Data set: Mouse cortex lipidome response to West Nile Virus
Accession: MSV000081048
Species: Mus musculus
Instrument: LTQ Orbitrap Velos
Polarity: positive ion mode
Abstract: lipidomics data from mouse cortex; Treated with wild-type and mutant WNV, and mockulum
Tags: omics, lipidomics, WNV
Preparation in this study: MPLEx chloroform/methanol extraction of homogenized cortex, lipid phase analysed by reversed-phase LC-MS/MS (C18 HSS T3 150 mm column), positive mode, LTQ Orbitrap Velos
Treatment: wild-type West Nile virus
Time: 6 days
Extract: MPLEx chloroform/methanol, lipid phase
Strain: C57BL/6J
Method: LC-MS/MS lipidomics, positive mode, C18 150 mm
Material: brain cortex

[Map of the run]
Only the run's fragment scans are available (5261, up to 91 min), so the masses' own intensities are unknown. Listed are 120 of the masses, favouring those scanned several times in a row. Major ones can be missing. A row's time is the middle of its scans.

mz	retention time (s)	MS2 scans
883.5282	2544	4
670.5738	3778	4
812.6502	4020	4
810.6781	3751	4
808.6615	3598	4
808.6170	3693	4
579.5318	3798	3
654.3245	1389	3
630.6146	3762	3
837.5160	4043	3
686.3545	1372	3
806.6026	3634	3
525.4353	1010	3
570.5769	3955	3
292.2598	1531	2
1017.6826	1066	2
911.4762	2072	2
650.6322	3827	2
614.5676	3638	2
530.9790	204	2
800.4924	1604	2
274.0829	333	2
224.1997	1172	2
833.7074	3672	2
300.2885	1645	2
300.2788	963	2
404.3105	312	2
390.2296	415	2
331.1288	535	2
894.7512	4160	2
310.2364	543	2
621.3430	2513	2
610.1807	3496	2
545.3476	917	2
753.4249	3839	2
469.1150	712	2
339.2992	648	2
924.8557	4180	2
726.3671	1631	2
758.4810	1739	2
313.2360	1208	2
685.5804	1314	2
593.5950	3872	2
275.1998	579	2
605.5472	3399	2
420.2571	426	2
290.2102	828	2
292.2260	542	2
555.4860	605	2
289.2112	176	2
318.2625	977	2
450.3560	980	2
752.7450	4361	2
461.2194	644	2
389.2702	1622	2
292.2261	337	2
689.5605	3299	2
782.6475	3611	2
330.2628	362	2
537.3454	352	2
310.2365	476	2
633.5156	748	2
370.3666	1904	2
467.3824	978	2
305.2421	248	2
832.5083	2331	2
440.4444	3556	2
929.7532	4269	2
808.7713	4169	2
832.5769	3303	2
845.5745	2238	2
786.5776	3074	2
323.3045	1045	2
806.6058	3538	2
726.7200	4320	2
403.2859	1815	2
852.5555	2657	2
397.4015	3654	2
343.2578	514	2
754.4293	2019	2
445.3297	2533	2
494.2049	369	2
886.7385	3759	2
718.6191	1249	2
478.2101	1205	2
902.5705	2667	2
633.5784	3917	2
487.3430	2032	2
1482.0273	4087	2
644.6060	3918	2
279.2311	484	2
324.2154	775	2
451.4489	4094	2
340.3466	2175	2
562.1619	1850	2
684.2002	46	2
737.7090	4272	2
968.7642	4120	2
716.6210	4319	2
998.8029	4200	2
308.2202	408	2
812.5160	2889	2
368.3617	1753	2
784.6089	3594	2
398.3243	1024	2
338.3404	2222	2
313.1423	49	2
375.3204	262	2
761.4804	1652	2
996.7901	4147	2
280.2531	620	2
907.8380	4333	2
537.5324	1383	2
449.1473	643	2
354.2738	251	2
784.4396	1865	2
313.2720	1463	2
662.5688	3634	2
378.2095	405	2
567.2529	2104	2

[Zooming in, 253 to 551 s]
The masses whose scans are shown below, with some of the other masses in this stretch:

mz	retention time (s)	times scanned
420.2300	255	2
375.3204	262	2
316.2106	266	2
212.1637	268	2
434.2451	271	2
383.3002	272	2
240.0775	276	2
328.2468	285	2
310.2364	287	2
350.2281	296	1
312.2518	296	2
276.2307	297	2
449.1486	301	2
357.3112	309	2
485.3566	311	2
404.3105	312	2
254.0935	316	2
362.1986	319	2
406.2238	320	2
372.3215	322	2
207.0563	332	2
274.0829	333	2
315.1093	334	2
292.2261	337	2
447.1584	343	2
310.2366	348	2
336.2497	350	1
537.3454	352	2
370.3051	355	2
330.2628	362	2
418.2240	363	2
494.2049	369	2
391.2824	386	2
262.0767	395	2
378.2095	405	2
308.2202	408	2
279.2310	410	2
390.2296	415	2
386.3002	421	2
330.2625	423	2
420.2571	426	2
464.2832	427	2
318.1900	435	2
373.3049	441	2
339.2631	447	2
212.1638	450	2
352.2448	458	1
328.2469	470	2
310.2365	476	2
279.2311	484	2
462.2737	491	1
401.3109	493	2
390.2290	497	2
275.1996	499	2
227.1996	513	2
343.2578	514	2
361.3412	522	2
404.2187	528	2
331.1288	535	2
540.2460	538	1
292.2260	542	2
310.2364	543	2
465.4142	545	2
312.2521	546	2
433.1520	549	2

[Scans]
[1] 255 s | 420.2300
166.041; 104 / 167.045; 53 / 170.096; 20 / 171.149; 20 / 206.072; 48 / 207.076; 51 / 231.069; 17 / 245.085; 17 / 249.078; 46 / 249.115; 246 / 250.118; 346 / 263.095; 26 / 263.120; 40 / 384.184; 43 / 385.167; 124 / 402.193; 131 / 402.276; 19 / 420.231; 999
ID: By mass alone: 171.149 C9H19N2O+, 170.096 C12H12N+.

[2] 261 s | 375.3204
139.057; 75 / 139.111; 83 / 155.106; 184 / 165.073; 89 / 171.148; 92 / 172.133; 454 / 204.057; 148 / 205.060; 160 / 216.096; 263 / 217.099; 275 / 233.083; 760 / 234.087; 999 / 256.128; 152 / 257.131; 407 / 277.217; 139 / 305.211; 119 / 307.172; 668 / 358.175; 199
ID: By mass alone: 155.106 C9H15O2+.

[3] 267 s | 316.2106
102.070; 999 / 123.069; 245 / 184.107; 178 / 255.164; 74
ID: Best ion formula, uncertain: C16H30NO5+. A better scan would help confirm this. Some main peaks are unassigned, so the spectrum may be mixed.

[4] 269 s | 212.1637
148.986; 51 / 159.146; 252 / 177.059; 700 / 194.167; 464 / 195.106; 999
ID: Best ion formula, uncertain: C12H22NO2+. Some main peaks are unassigned, so the spectrum may be mixed.

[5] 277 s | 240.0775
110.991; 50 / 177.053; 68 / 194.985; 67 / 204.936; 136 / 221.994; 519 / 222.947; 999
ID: The ion is C12H15ClNO2+. A better scan would help confirm this. Some main peaks are unassigned, so the spectrum may be mixed.

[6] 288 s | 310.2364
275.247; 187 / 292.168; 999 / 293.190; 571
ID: The ion is C18H32NO3+. A better scan would help confirm this. Some main peaks are unassigned, so the spectrum may be mixed.

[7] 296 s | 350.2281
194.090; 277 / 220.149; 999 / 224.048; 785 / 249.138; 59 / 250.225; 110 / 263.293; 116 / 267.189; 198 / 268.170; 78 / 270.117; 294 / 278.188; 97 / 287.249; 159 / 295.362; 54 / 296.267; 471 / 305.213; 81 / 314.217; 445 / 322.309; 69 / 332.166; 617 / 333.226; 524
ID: Best ion formula, uncertain: C18H33NNaO4+. Another ion of the same compound would help confirm this.

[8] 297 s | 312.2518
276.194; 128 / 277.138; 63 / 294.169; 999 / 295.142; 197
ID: The ion is C18H34NO3+. A better scan would help confirm this. Some main peaks are unassigned, so the spectrum may be mixed.

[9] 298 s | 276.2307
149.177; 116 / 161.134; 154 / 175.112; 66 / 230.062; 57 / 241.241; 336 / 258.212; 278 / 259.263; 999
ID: The ion is C18H30NO+. A better scan would help confirm this. Some main peaks are unassigned, so the spectrum may be mixed.

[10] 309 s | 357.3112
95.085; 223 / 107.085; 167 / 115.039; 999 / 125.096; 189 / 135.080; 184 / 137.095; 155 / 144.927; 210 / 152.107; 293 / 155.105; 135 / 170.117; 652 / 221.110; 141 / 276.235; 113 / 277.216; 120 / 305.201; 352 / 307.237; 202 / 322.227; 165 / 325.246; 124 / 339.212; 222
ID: By mass alone: 170.117 C9H16NO2+, 125.096 C8H13O+, 115.039 C5H7O3+, 107.085 C8H11+, 95.085 C7H11+.

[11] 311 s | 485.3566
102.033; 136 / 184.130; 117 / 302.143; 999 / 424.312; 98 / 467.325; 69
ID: The ion is C26H49N2O6+. A better scan would help confirm this. Some main peaks are unassigned, so the spectrum may be mixed.

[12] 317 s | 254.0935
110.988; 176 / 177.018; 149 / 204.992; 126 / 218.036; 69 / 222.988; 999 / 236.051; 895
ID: The ion is C13H17ClNO2+. A better scan would help confirm this. Some main peaks are unassigned, so the spectrum may be mixed.

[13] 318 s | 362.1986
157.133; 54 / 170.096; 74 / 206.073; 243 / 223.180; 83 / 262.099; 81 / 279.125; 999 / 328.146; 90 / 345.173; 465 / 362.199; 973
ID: Precursor loses NH3 to 345.173. Candidate ion formulas, none certain: C20H29ClN3O+, score 0.52. Top candidate: [M+H]+ of C20H28ClN3O. Assuming C20H29ClN3O+: assigned product ions: 345.173 C20H26ClN2O+, 279.125 C15H20ClN2O+, 262.099 C15H17ClNO+, 223.180 C13H23N2O+, 206.073 C12H13ClN+, 170.096 C12H12N+, 157.133 C8H17N2O+.

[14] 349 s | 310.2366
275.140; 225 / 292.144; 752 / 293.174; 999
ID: Best ion formula, uncertain: C18H32NO3+. Another ion of the same compound would help confirm this. Some main peaks are unassigned, so the spectrum may be mixed.

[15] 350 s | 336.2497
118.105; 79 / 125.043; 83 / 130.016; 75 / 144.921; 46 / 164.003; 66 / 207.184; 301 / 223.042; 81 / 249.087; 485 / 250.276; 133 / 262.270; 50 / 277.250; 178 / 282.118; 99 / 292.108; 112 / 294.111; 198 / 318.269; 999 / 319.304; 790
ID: Best ion formula, uncertain: C18H35NNaO3+.

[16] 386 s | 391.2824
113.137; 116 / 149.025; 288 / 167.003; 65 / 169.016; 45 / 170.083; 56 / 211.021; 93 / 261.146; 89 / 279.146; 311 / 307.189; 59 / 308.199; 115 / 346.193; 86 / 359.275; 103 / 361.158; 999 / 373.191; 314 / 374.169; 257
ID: Ion C24H39O4+, likely [M+H]+ of C24H38O4; structure open. Some main peaks are unassigned, so the spectrum may be mixed.

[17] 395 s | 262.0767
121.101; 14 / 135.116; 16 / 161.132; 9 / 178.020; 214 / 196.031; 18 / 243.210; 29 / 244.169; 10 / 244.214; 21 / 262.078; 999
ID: No confident match or formula.

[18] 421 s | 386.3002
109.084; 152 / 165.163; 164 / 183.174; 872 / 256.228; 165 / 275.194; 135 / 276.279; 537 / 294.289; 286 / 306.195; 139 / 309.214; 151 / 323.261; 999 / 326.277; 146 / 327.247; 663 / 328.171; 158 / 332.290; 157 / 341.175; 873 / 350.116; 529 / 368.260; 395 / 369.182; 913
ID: By mass alone: 165.163 C12H21+.

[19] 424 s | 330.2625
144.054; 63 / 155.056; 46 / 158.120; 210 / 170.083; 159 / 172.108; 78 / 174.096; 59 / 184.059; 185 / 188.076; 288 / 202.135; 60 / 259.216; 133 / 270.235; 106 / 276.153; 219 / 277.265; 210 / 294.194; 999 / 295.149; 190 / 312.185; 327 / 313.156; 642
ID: The ion is C18H36NO4+. A better scan would help confirm this. Some main peaks are unassigned, so the spectrum may be mixed.

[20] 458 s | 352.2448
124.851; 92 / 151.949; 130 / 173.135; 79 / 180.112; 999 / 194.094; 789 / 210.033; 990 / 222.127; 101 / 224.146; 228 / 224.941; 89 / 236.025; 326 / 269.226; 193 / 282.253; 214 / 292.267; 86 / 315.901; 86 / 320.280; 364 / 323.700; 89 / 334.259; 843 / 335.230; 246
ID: Best ion formula, uncertain: C18H35NNaO4+. A better scan would help confirm this.

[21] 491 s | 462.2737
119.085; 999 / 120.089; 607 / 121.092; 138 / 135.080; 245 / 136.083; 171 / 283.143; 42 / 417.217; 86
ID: By mass alone: 119.085 C9H11+. Candidate ion formulas, none certain: C28H36N3O3+, score 0.37.

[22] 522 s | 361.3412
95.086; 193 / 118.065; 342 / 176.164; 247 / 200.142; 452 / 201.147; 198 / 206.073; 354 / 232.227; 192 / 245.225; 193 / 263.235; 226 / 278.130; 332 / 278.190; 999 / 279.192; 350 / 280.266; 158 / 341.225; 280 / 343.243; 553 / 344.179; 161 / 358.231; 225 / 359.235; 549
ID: By mass alone: 118.065 C8H8N+, 95.086 C7H11+.

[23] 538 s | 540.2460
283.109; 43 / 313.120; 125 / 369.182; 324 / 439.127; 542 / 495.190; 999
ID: Precursor loses C2H7N to 495.190. Candidate ion formulas, none certain: C28H40NNaO6P+, score 0.11.

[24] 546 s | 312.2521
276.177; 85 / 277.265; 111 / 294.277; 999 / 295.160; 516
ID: The ion is C18H34NO3+. A better scan would help confirm this. Some main peaks are unassigned, so the spectrum may be mixed.

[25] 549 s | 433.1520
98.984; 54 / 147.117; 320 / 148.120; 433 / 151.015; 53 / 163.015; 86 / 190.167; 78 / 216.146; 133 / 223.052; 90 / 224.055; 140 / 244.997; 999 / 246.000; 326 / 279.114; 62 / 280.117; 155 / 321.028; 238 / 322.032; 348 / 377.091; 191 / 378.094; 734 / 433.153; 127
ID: Precursor loses C4H8 to 377.091. By mass alone: 147.117 C11H15+.

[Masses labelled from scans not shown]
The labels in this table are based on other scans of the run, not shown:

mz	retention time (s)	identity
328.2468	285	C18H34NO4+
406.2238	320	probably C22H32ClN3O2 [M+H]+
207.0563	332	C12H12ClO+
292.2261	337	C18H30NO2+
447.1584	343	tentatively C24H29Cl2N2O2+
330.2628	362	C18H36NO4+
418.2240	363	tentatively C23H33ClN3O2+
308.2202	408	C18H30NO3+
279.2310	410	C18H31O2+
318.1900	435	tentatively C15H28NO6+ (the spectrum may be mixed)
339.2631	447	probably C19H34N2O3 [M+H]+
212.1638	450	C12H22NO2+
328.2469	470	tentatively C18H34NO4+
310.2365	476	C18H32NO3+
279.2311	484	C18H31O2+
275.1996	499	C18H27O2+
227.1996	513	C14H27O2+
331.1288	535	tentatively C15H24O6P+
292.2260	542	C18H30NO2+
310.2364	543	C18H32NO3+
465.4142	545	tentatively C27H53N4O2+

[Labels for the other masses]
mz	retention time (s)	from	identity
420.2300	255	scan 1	unknown
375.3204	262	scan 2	unknown
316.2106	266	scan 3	tentatively C16H30NO5+ (the spectrum may be mixed)
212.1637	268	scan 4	tentatively C12H22NO2+ (the spectrum may be mixed)
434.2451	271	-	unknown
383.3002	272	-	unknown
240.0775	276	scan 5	probably C12H15ClNO2+ (the spectrum may be mixed)
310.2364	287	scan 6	probably C18H32NO3+ (the spectrum may be mixed)
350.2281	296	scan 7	tentatively C18H33NNaO4+
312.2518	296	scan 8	probably C18H34NO3+ (the spectrum may be mixed)
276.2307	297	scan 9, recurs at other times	probably C18H30NO+ (the spectrum may be mixed) (perhaps background, or a peak's tail)
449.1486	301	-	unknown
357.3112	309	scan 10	unknown
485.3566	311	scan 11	probably C26H49N2O6+ (the spectrum may be mixed)
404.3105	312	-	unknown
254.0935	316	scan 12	probably C13H17ClNO2+ (the spectrum may be mixed)
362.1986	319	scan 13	unknown
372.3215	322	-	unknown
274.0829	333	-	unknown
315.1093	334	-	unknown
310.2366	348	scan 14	tentatively C18H32NO3+ (the spectrum may be mixed)
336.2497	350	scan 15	tentatively C18H35NNaO3+
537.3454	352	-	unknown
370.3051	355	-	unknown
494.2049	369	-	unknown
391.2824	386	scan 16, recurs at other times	probably C24H38O4 [M+H]+ (the spectrum may be mixed) (perhaps background, or a peak's tail)
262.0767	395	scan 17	unknown
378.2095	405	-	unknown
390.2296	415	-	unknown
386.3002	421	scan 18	unknown
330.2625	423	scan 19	probably C18H36NO4+ (the spectrum may be mixed)
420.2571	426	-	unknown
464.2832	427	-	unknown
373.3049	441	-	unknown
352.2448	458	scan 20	tentatively C18H35NNaO4+
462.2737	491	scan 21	unknown
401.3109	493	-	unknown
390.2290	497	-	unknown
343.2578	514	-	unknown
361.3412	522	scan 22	unknown
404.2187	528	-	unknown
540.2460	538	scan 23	unknown
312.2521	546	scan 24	probably C18H34NO3+ (the spectrum may be mixed)
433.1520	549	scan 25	unknown